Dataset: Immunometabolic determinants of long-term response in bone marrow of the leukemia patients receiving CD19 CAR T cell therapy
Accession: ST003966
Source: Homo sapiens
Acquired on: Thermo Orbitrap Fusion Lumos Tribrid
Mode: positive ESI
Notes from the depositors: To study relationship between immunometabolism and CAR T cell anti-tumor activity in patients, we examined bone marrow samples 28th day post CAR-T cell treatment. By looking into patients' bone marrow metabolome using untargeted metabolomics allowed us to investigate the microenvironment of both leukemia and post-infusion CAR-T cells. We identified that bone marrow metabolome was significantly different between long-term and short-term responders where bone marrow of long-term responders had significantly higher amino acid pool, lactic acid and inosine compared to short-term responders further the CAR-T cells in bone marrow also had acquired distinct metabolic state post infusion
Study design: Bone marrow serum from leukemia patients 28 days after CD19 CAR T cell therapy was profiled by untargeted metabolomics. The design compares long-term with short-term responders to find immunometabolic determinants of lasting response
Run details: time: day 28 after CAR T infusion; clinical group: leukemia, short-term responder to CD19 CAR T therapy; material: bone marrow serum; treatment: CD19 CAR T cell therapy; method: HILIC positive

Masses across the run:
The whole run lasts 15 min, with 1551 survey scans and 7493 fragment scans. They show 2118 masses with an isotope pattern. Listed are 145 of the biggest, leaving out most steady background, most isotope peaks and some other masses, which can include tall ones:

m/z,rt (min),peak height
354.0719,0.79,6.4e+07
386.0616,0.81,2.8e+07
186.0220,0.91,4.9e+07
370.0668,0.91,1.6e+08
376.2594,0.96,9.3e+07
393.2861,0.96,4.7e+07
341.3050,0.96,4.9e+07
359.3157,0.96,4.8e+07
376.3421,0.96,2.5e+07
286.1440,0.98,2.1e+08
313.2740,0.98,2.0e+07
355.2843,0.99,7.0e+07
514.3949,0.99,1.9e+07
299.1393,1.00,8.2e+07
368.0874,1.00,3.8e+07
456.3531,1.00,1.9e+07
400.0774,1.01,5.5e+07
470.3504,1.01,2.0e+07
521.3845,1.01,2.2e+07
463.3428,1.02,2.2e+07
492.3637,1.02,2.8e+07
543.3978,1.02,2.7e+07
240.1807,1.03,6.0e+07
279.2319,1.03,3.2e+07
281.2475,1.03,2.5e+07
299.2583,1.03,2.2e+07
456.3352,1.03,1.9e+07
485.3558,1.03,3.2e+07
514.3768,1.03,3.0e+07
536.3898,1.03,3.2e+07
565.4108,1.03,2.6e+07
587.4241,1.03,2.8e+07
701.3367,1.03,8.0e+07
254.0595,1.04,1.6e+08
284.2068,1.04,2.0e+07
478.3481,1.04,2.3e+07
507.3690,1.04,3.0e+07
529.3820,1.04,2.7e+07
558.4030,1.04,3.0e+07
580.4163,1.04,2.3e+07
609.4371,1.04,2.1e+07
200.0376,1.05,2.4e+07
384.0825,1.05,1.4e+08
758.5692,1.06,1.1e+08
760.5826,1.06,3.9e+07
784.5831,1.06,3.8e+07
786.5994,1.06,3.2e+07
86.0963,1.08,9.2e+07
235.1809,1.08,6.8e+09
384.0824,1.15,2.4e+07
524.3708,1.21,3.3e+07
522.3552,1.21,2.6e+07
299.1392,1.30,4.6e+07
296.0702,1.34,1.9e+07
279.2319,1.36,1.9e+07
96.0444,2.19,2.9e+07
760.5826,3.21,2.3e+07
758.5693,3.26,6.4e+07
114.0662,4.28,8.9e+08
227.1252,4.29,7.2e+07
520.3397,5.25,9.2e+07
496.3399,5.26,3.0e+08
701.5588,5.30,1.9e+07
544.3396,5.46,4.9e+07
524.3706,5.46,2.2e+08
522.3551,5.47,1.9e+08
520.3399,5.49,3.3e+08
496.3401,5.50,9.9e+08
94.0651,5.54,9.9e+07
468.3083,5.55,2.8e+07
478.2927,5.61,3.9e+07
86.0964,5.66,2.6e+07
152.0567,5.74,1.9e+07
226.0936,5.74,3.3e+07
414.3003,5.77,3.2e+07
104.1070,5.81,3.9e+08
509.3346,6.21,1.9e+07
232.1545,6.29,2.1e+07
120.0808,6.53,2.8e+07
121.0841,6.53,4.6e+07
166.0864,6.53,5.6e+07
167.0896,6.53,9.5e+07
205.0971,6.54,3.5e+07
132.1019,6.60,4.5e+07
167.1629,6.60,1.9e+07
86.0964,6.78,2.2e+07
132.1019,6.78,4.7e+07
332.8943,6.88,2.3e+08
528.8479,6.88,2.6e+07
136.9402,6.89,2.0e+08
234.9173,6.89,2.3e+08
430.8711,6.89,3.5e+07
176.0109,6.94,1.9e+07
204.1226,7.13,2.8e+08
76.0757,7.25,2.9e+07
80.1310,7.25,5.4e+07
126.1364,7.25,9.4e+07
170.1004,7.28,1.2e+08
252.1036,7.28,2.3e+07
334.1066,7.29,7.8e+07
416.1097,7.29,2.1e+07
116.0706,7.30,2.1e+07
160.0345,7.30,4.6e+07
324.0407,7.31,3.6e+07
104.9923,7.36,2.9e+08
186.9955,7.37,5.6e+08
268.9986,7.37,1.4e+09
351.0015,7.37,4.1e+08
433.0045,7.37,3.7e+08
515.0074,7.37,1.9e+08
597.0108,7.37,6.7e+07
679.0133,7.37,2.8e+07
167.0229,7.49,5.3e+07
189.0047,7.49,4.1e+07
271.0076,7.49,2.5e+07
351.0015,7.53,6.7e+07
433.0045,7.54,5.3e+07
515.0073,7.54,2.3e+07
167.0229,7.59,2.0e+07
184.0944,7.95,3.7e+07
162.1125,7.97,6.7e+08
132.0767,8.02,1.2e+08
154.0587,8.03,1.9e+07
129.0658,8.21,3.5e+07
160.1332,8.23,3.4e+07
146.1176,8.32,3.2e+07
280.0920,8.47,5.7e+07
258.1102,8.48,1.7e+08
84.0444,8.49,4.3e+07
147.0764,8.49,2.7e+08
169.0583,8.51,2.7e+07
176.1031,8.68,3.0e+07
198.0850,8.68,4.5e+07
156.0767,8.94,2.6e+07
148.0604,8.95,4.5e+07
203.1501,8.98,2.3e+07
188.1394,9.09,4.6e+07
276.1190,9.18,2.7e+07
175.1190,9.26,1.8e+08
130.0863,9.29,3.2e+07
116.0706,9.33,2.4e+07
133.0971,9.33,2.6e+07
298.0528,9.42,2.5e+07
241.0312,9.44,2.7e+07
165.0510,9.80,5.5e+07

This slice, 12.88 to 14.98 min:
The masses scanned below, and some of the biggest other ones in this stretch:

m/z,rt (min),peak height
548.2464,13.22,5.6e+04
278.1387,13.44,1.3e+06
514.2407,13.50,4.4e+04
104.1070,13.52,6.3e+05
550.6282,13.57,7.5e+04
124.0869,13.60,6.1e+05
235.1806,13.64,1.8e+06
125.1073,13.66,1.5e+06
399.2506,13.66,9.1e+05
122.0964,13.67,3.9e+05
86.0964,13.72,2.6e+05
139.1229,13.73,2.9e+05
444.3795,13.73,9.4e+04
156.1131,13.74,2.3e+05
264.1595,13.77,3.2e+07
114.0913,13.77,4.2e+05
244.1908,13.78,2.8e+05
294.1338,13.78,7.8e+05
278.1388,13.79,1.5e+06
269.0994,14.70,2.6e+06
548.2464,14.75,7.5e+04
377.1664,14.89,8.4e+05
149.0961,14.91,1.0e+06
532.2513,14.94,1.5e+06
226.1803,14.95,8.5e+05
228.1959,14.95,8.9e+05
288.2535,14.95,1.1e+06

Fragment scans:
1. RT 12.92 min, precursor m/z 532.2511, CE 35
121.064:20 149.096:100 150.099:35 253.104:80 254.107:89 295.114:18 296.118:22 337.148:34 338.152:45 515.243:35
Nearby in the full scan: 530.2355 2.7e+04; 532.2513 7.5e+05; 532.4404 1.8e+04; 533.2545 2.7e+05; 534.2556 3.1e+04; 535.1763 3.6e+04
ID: Low-mass fragments fit 149.096 C10H13O+, 121.064 C8H9O+. No formula scored well. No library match.

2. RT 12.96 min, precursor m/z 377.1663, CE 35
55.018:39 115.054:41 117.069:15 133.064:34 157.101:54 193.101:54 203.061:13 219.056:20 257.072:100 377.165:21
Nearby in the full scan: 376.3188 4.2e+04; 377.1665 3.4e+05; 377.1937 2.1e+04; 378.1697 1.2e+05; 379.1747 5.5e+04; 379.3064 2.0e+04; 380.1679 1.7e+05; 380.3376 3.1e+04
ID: Best ion formula, uncertain: C24H26O2P+.

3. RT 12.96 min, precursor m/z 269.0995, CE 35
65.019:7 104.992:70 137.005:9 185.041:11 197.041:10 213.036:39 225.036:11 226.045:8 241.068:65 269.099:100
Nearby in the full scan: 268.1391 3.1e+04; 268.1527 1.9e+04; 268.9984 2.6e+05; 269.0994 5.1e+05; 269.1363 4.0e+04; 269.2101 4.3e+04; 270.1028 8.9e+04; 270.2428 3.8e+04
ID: Ion formula C17H17OS+; adduct and structure open.
Peaks:
- m/z 269.099 C17H17OS+ precursor
- m/z 241.068 C15H13OS+ (C2H4 lost)
- m/z 226.045 C14H10OS+•
- m/z 225.036 C14H9OS+ (C3H8 lost)
- m/z 213.036 C13H9OS+ (C4H8 lost)
- m/z 197.041 C13H9S+ (C4H8O lost)
- m/z 185.041 C12H9S+ (C5H8O lost)
- m/z 137.005 C7H5OS+

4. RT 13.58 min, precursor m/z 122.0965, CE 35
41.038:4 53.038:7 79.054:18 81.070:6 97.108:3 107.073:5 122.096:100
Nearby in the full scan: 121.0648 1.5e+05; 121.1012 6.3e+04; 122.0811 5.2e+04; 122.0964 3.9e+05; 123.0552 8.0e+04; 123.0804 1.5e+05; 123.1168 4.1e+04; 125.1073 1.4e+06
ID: Ion formula C8H12N+; adduct and structure open. Likely class: Pyridines and derivatives.
Peaks:
- m/z 122.096 C8H12N+ precursor
- m/z 107.073 C7H9N+•
- m/z 81.070 C6H9+ (C2H3N lost)
- m/z 79.054 C6H7+ (C2H5N lost)
- m/z 53.038 C4H5+ (C4H7N lost)
- m/z 41.038 C3H5+ (C5H7N lost)

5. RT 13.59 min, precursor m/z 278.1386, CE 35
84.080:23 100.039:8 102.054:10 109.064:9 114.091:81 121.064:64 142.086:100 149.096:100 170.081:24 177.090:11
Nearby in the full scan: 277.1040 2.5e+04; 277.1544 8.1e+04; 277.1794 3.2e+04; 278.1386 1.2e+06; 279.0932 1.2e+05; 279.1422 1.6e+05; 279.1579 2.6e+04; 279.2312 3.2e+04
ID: C15H20NO4+; most likely C15H19NO4 as [M+H]+. No structure assigned. Likely class: Carboxylic acids and derivatives.
Peaks:
- m/z 177.090 C11H13O2+
- m/z 170.081 C8H12NO3+
- m/z 149.096 C10H13O+
- m/z 142.086 C7H12NO2+
- m/z 121.064 C8H9O+
- m/z 114.091 C6H12NO+
- m/z 109.064 C7H9O+
- m/z 102.054 C4H8NO2+
- m/z 100.039 C4H6NO2+
- m/z 84.080 C5H10N+

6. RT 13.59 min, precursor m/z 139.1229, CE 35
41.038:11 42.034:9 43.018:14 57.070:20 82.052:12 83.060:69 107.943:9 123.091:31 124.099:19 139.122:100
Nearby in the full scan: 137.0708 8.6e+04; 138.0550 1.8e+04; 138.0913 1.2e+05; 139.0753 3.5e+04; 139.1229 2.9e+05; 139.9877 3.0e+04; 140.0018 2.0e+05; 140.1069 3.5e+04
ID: Ion formula C8H15N2+; adduct and structure open.
Peaks:
- m/z 139.122 C8H15N2+ precursor
- m/z 123.091 C7H11N2+ (CH4 lost)
- m/z 83.060 C4H7N2+ (C4H8 lost)
- m/z 57.070 C4H9+ (C4H6N2 lost)
- m/z 42.034 C2H4N+ (C6H11N lost)
- m/z 41.038 C3H5+ (C5H10N2 lost)

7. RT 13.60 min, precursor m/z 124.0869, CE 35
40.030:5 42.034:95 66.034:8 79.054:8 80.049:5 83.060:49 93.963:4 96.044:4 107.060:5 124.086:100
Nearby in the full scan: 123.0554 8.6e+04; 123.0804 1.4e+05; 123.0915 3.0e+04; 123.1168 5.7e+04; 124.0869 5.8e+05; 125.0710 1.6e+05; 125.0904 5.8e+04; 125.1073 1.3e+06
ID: Ion formula C6H10N3+; adduct and structure open.
Peaks:
- m/z 124.086 C6H10N3+ precursor
- m/z 107.060 C6H7N2+ (NH3 lost)
- m/z 83.060 C4H7N2+ (C2H3N lost)
- m/z 80.049 C5H6N+ (CH4N2 lost)
- m/z 66.034 C4H4N+ (C2H6N2 lost)
- m/z 42.034 C2H4N+ (C4H6N2 lost)

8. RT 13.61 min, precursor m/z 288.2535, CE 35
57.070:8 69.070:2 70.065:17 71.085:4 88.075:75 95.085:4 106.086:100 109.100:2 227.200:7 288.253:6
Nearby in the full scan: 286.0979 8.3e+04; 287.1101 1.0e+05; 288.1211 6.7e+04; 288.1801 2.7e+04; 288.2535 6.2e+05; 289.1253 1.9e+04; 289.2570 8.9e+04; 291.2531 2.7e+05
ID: [M+H]+ of Lauryl diethanolamide (C16H33NO3); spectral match. CCCCCCCCCCCC(=O)N(CCO)CCO Chain, branch and double-bond positions are not determined. (Lipids and lipid-like molecules / Fatty Acyls).
Peaks:
- m/z 288.253 C16H34NO3+ precursor
- m/z 227.200 C14H27O2+ (C2H7NO lost)
- m/z 109.100 C8H13+
- m/z 106.086 C4H12NO2+
- m/z 95.085 C7H11+
- m/z 88.075 C4H10NO+
- m/z 71.085 C5H11+
- m/z 70.065 C4H8N+
- m/z 57.070 C4H9+

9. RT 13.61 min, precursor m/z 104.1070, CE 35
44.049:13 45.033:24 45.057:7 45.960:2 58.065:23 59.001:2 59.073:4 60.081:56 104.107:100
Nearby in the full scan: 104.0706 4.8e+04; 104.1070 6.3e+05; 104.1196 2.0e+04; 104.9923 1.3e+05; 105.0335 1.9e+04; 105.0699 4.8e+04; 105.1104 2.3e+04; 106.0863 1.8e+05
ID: C5H14NO, seen as [M]+. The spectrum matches Choline, C[N+](C)(C)CCO (MSI level 2). Regioisomers cannot be ruled out by MS2. (Organic nitrogen compounds > Organonitrogen compounds).
Peaks:
- m/z 104.107 C5H14NO+ precursor
- m/z 60.081 C3H10N+ protonated trimethylamine
- m/z 58.065 C3H8N+ dimethyliminium
- m/z 45.033 C2H5O+ (C3H9N lost)
- m/z 44.049 C2H6N+ (C3H8O lost)

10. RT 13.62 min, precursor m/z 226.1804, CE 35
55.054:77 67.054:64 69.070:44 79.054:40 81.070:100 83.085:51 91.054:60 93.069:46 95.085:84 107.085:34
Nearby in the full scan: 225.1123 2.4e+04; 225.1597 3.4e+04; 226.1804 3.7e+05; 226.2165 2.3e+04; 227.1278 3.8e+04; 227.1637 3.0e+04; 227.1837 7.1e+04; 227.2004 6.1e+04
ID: Ion formula C13H24NO2+; adduct and structure open.
Peaks:
- m/z 107.085 C8H11+
- m/z 95.085 C7H11+
- m/z 93.069 C7H9+
- m/z 91.054 C7H7+
- m/z 83.085 C6H11+
- m/z 81.070 C6H9+
- m/z 79.054 C6H7+
- m/z 69.070 C5H9+
- m/z 67.054 C5H7+
- m/z 55.054 C4H7+

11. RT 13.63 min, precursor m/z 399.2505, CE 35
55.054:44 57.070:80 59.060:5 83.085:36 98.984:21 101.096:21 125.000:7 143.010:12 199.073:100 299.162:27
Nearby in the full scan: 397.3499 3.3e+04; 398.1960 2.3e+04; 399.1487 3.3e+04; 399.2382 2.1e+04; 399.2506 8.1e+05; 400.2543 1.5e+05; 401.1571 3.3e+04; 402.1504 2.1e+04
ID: Tri(butoxyethyl)phosphate, CCCCOCCOP(=O)(OCCOCCCC)OCCOCCCC or a close isomer (C18H39O7P, [M+H]+). Likely class: Organic phosphoric acids and derivatives.
Candidates for C18H39O7P [M+H]+, with the chance of each:
- 0.48 Tri(butoxyethyl)phosphate, CCCCOCCOP(=O)(OCCOCCCC)OCCOCCCC
- 0.52 not listed
Peaks:
- m/z 199.073 C6H16O5P+
- m/z 143.010 C2H8O5P+
- m/z 125.000 C2H6O4P+
- m/z 101.096 C6H13O+
- m/z 98.984 H4O4P+
- m/z 83.085 C6H11+
- m/z 57.070 C4H9+
- m/z 55.054 C4H7+

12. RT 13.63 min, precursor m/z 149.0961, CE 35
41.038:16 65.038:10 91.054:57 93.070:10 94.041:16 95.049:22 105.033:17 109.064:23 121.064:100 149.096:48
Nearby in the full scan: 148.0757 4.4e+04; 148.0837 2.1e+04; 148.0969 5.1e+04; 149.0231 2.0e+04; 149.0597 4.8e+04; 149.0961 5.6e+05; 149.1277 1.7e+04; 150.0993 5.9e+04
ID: Ion formula C10H13O+; adduct and structure open.
Peaks:
- m/z 149.096 C10H13O+ precursor
- m/z 121.064 C8H9O+ (C2H4 lost)
- m/z 109.064 C7H9O+ (C3H4 lost)
- m/z 105.033 C7H5O+ (C3H8 lost)
- m/z 95.049 C6H7O+ (C4H6 lost)
- m/z 94.041 C6H6O+•
- m/z 93.070 C7H9+ (C3H4O lost)
- m/z 91.054 C7H7+ (C3H6O lost)
- m/z 65.038 C5H5+ (C5H8O lost)
- m/z 41.038 C3H5+

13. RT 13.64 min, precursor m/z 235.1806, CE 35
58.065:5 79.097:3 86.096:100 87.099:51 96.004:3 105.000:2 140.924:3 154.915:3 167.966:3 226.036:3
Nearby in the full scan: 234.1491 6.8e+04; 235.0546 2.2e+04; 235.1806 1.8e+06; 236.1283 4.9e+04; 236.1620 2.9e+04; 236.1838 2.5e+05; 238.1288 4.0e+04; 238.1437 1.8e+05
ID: C14H23N2O+; most likely C14H22N2O as [M+H]+. No structure assigned. Likely class: Benzene and substituted derivatives.
Peaks:
- m/z 86.096 C5H12N+
- m/z 58.065 C3H8N+

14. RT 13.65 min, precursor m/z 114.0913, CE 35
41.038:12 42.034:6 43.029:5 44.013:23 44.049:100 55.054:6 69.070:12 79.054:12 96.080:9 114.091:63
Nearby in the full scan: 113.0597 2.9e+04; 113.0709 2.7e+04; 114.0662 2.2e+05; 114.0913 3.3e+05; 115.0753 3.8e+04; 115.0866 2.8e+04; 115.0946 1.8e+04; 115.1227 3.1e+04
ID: Ion formula C6H12NO+; adduct and structure open. Likely class: Lactams.
Peaks:
- m/z 114.091 C6H12NO+ precursor
- m/z 96.080 C6H10N+ (H2O lost)
- m/z 79.054 C6H7+ (H2O + NH3 lost)
- m/z 69.070 C5H9+ (CH3NO lost)
- m/z 55.054 C4H7+ (C2H5NO lost)
- m/z 44.049 C2H6N+ (C4H6O lost)
- m/z 44.013 CH2NO+ (C5H10 lost)
- m/z 42.034 C2H4N+ (C4H8O lost)
- m/z 41.038 C3H5+ (C3H7NO lost)

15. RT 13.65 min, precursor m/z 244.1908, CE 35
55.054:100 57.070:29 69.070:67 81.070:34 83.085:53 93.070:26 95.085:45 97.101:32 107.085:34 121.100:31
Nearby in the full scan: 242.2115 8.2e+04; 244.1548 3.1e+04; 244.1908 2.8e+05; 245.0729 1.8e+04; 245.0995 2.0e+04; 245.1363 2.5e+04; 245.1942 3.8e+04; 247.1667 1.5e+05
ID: Ion formula C13H26NO3+; adduct and structure open.
Peaks:
- m/z 121.100 C9H13+
- m/z 107.085 C8H11+
- m/z 97.101 C7H13+
- m/z 95.085 C7H11+
- m/z 93.070 C7H9+
- m/z 83.085 C6H11+
- m/z 81.070 C6H9+
- m/z 69.070 C5H9+
- m/z 57.070 C4H9+
- m/z 55.054 C4H7+

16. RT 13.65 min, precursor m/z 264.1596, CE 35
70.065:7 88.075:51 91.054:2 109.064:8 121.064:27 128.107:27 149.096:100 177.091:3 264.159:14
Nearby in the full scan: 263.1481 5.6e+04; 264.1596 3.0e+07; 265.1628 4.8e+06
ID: Ion formula C15H22NO3+; adduct and structure open. Likely class: Organooxygen compounds.
Peaks:
- m/z 264.159 C15H22NO3+ precursor
- m/z 149.096 C10H13O+
- m/z 128.107 C7H14NO+
- m/z 121.064 C8H9O+
- m/z 109.064 C7H9O+
- m/z 88.075 C4H10NO+
- m/z 70.065 C4H8N+

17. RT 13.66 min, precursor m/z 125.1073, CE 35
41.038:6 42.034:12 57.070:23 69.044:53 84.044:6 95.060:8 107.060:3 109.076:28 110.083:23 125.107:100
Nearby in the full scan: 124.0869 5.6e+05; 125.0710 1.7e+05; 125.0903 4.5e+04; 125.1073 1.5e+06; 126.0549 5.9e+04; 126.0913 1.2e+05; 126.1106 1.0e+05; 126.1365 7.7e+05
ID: Ion formula C7H13N2+; adduct and structure open. Likely class: Azoles.
Peaks:
- m/z 125.107 C7H13N2+ precursor
- m/z 109.076 C6H9N2+ (CH4 lost)
- m/z 95.060 C5H7N2+ (C2H6 lost)
- m/z 69.044 C3H5N2+ (C4H8 lost)
- m/z 57.070 C4H9+ (C3H4N2 lost)
- m/z 42.034 C2H4N+ (C5H9N lost)
- m/z 41.038 C3H5+ (C4H8N2 lost)

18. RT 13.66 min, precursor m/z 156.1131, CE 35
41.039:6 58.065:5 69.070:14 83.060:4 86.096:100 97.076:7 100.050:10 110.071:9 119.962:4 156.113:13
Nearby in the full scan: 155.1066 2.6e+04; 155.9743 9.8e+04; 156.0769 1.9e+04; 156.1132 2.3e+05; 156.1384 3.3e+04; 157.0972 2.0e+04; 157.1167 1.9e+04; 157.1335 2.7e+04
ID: C7H14N3O+; most likely C7H13N3O as [M+H]+. No structure assigned.
Candidates for C7H13N3O [M+H]+, with the chance of each:
- 0.12 2-amino-4-butan-2-yl-1,4-dihydroimidazol-5-one, CCC(C)C1N=C(N)NC1=O
- 0.88 not listed
Peaks:
- m/z 156.113 C7H14N3O+ precursor
- m/z 110.071 C5H8N3+ (C2H6O lost)
- m/z 100.050 C3H6N3O+ (C4H8 lost)
- m/z 97.076 C5H9N2+ (C2H5NO lost)
- m/z 86.096 C5H12N+ (C2H2N2O lost)
- m/z 83.060 C4H7N2+ (C3H7NO lost)
- m/z 69.070 C5H9+ (C2H5N3O lost)
- m/z 58.065 C3H8N+ (C4H6N2O lost)
- m/z 41.039 C3H5+

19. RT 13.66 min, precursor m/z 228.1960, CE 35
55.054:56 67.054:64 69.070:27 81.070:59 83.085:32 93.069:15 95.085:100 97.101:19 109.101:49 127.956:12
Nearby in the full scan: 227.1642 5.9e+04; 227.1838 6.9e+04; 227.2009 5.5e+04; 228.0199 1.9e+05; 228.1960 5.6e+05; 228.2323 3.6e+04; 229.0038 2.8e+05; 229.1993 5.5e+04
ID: Ion formula C13H26NO2+; adduct and structure open.
Candidates for C13H25NO2 [M+H]+, with the chance of each:
- 0.17 13-aminotridec-8-enoic acid, NCCCCC=CCCCCCCC(=O)O
- 0.17 12-oxotridecanamide, CC(=O)CCCCCCCCCCC(N)=O
- 0.66 not listed
Peaks:
- m/z 109.101 C8H13+
- m/z 97.101 C7H13+
- m/z 95.085 C7H11+
- m/z 93.069 C7H9+
- m/z 83.085 C6H11+
- m/z 81.070 C6H9+
- m/z 69.070 C5H9+
- m/z 67.054 C5H7+
- m/z 55.054 C4H7+

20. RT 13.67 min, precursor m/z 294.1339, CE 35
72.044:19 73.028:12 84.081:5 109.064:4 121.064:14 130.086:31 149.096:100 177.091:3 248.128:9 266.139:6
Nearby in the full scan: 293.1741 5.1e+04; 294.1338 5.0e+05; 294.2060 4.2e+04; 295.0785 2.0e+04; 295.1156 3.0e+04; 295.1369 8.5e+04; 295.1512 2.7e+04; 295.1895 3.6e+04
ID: C15H20NO5+; most likely C15H19NO5 as [M+H]+. No structure assigned.
Peaks:
- m/z 248.128 C14H18NO3+ (CH2O2 lost)
- m/z 149.096 C10H13O+
- m/z 130.086 C6H12NO2+
- m/z 121.064 C8H9O+
- m/z 84.081 C5H10N+
- m/z 73.028 C3H5O2+
- m/z 72.044 C3H6NO+

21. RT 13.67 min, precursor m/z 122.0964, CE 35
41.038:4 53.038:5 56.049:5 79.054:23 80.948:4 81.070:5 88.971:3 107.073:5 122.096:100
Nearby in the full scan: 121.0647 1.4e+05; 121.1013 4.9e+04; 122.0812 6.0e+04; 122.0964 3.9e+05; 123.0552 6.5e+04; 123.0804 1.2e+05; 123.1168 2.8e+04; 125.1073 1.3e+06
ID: C8H12N+; most likely C8H11N as [M+H]+. No structure assigned. Likely class: Pyridines and derivatives.
Candidates for C8H11N [M+H]+, with the chance of each:
- 0.41 2,4,6-Trimethylpyridine, Cc1cc(C)nc(C)c1
- 0.11 2,3,6-trimethylpyridine, Cc1ccc(C)c(C)n1
- 0.48 not listed
Peaks:
- m/z 122.096 C8H12N+ precursor
- m/z 107.073 C7H9N+•
- m/z 81.070 C6H9+ (C2H3N lost)
- m/z 79.054 C6H7+ (C2H5N lost)
- m/z 56.049 C3H6N+ (C5H6 lost)
- m/z 53.038 C4H5+ (C4H7N lost)
- m/z 41.038 C3H5+ (C5H7N lost)

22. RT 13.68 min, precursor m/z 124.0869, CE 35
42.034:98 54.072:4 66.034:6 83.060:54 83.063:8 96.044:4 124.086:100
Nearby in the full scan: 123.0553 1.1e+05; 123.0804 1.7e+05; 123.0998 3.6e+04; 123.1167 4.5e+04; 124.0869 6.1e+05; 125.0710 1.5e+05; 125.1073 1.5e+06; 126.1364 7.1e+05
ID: Ion formula C6H10N3+; adduct and structure open.
Peaks:
- m/z 124.086 C6H10N3+ precursor
- m/z 83.060 C4H7N2+ (C2H3N lost)
- m/z 66.034 C4H4N+ (C2H6N2 lost)
- m/z 42.034 C2H4N+ (C4H6N2 lost)

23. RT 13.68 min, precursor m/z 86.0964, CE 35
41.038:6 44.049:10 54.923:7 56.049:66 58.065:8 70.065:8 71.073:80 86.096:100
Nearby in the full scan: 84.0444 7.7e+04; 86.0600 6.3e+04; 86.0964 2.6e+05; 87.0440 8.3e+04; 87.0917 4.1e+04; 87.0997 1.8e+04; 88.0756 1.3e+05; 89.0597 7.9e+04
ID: Ion formula C5H12N+; adduct and structure open.
Peaks:
- m/z 86.096 C5H12N+ precursor
- m/z 70.065 C4H8N+ (CH4 lost)
- m/z 58.065 C3H8N+ (C2H4 lost)
- m/z 56.049 C3H6N+ (C2H6 lost)
- m/z 44.049 C2H6N+ (C3H6 lost)
- m/z 41.038 C3H5+ (C2H7N lost)

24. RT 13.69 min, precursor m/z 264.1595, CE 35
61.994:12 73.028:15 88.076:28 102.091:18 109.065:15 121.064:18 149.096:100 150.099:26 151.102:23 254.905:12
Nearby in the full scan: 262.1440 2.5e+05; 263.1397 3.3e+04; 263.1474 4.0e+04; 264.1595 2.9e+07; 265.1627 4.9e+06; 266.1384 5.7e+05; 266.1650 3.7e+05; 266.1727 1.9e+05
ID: C15H22NO3+; most likely C15H21NO3 as [M+H]+. No structure assigned.
Candidates for C15H21NO3 [M+H]+, with the chance of each:
- 0.06 2-(4-methoxyphenyl)-2-methyl-1-morpholin-4-ylpropan-1-one, COc1ccc(C(C)(C)C(=O)N2CCOCC2)cc1
- 0.04 1-(4-methoxyphenyl)-2-methyl-2-morpholin-4-ylpropan-1-one, COc1ccc(C(=O)C(C)(C)N2CCOCC2)cc1
- 0.03 2-(2-methoxyphenyl)-2-methyl-1-morpholin-4-ylpropan-1-one, COc1ccccc1C(C)(C)C(=O)N1CCOCC1
- 0.87 not listed
Peaks:
- m/z 149.096 C10H13O+
- m/z 121.064 C8H9O+
- m/z 109.065 C7H9O+
- m/z 102.091 C5H12NO+
- m/z 88.076 C4H10NO+
- m/z 73.028 C3H5O2+

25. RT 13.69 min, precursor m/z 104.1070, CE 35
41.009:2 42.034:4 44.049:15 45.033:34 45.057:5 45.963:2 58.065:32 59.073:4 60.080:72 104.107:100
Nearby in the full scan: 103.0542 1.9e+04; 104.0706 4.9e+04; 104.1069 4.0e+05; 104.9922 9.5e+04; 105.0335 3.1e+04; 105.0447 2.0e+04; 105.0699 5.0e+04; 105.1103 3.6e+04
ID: C5H14NO, seen as [M]+. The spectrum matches Choline, C[N+](C)(C)CCO (MSI level 2).
Peaks:
- m/z 104.107 C5H14NO+ precursor
- m/z 60.080 C3H10N+ protonated trimethylamine
- m/z 58.065 C3H8N+ dimethyliminium
- m/z 45.033 C2H5O+ (C3H9N lost)
- m/z 44.049 C2H6N+ (C3H8O lost)
- m/z 42.034 C2H4N+

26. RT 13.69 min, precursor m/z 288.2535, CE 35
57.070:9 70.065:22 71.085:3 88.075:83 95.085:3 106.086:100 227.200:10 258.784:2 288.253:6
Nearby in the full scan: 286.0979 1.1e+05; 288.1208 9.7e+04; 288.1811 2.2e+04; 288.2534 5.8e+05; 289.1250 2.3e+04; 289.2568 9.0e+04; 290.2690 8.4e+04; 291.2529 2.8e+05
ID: C16H33NO3, seen as [M+H]+. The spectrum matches Lauryl diethanolamide, CCCCCCCCCCCC(=O)N(CCO)CCO (MSI level 2). Branching and double-bond position are not determined by this spectrum. Belongs to Fatty Acyls.
Peaks:
- m/z 288.253 C16H34NO3+ precursor
- m/z 227.200 C14H27O2+ (C2H7NO lost)
- m/z 106.086 C4H12NO2+
- m/z 95.085 C7H11+
- m/z 88.075 C4H10NO+
- m/z 71.085 C5H11+
- m/z 70.065 C4H8N+
- m/z 57.070 C4H9+

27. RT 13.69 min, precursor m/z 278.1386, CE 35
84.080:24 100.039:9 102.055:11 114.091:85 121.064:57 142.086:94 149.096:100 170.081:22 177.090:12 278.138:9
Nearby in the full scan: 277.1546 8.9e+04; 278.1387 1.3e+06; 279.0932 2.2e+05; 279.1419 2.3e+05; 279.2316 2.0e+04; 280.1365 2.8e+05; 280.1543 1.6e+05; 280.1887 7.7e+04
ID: C15H20NO4+; most likely C15H19NO4 as [M+H]+. No structure assigned.
Peaks:
- m/z 278.138 C15H20NO4+ precursor
- m/z 177.090 C11H13O2+
- m/z 170.081 C8H12NO3+
- m/z 149.096 C10H13O+
- m/z 142.086 C7H12NO2+
- m/z 121.064 C8H9O+
- m/z 114.091 C6H12NO+
- m/z 102.055 C4H8NO2+
- m/z 100.039 C4H6NO2+
- m/z 84.080 C5H10N+

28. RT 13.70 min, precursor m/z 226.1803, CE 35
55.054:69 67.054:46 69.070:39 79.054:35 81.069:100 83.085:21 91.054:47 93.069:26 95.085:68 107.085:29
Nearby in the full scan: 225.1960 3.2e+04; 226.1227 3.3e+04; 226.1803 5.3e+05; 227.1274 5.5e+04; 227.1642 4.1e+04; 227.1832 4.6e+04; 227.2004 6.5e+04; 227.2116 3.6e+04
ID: Ion formula C13H24NO2+; adduct and structure open.
Peaks:
- m/z 107.085 C8H11+
- m/z 95.085 C7H11+
- m/z 93.069 C7H9+
- m/z 91.054 C7H7+
- m/z 83.085 C6H11+
- m/z 81.069 C6H9+
- m/z 79.054 C6H7+
- m/z 69.070 C5H9+
- m/z 67.054 C5H7+
- m/z 55.054 C4H7+

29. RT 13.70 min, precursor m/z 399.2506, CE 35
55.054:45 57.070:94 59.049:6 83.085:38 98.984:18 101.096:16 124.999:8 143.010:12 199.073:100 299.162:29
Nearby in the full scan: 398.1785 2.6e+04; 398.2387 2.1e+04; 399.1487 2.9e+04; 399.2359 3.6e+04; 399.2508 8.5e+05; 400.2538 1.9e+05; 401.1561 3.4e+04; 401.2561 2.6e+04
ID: Tri(butoxyethyl)phosphate, CCCCOCCOP(=O)(OCCOCCCC)OCCOCCCC or a close isomer (C18H39O7P, [M+H]+). Likely class: Organic phosphoric acids and derivatives.
Candidates for C18H39O7P [M+H]+, with the chance of each:
- 0.48 Tri(butoxyethyl)phosphate, CCCCOCCOP(=O)(OCCOCCCC)OCCOCCCC
- 0.52 not listed
Peaks:
- m/z 199.073 C6H16O5P+
- m/z 143.010 C2H8O5P+
- m/z 124.999 C2H6O4P+
- m/z 101.096 C6H13O+
- m/z 98.984 H4O4P+
- m/z 83.085 C6H11+
- m/z 59.049 C3H7O+
- m/z 57.070 C4H9+
- m/z 55.054 C4H7+

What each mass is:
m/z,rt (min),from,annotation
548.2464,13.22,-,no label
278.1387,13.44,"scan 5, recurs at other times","probably C15H19NO4 [M+H]+ (perhaps background, or a peak's tail)"
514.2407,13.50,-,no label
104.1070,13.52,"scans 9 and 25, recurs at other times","putatively Choline, C5H14NO [M]+ (perhaps background, or a peak's tail)"
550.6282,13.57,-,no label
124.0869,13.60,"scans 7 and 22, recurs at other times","C6H10N3+ (perhaps background, or a peak's tail)"
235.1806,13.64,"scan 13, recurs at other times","probably C14H22N2O [M+H]+ (perhaps background, or a peak's tail)"
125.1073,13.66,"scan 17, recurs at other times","C7H13N2+ (perhaps background, or a peak's tail)"
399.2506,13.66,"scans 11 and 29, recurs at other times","Tri(butoxyethyl)phosphate or an isomer, C18H39O7P [M+H]+, usually a lab contaminant (perhaps background, or a peak's tail)"
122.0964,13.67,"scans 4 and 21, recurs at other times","probably C8H11N [M+H]+ (perhaps background, or a peak's tail)"
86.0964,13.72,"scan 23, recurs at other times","C5H12N+ (perhaps background, or a peak's tail)"
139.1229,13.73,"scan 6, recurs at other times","C8H15N2+ (perhaps background, or a peak's tail)"
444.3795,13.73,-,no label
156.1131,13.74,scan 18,probably C7H13N3O [M+H]+
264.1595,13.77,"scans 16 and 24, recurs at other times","probably C15H21NO3 [M+H]+ (perhaps background, or a peak's tail)"
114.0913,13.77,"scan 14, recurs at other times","C6H12NO+ (perhaps background, or a peak's tail)"
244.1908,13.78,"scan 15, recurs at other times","C13H26NO3+ (perhaps background, or a peak's tail)"
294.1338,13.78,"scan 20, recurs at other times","probably C15H19NO5 [M+H]+ (perhaps background, or a peak's tail)"
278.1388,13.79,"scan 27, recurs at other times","probably C15H19NO4 [M+H]+ (perhaps background, or a peak's tail)"
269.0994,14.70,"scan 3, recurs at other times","C17H17OS+ (perhaps background, or a peak's tail)"
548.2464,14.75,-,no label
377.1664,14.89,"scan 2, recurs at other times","tentatively C24H26O2P+ (perhaps background, or a peak's tail)"
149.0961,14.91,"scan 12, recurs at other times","C10H13O+ (perhaps background, or a peak's tail)"
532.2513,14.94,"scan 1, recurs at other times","no label (perhaps background, or a peak's tail)"
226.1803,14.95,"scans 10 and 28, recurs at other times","C13H24NO2+ (perhaps background, or a peak's tail)"
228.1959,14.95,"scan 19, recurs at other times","C13H26NO2+ (perhaps background, or a peak's tail)"
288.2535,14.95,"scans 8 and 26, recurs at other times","putatively Lauryl diethanolamide or an isomer, C16H33NO3 [M+H]+, usually a lab contaminant (perhaps background, or a peak's tail)"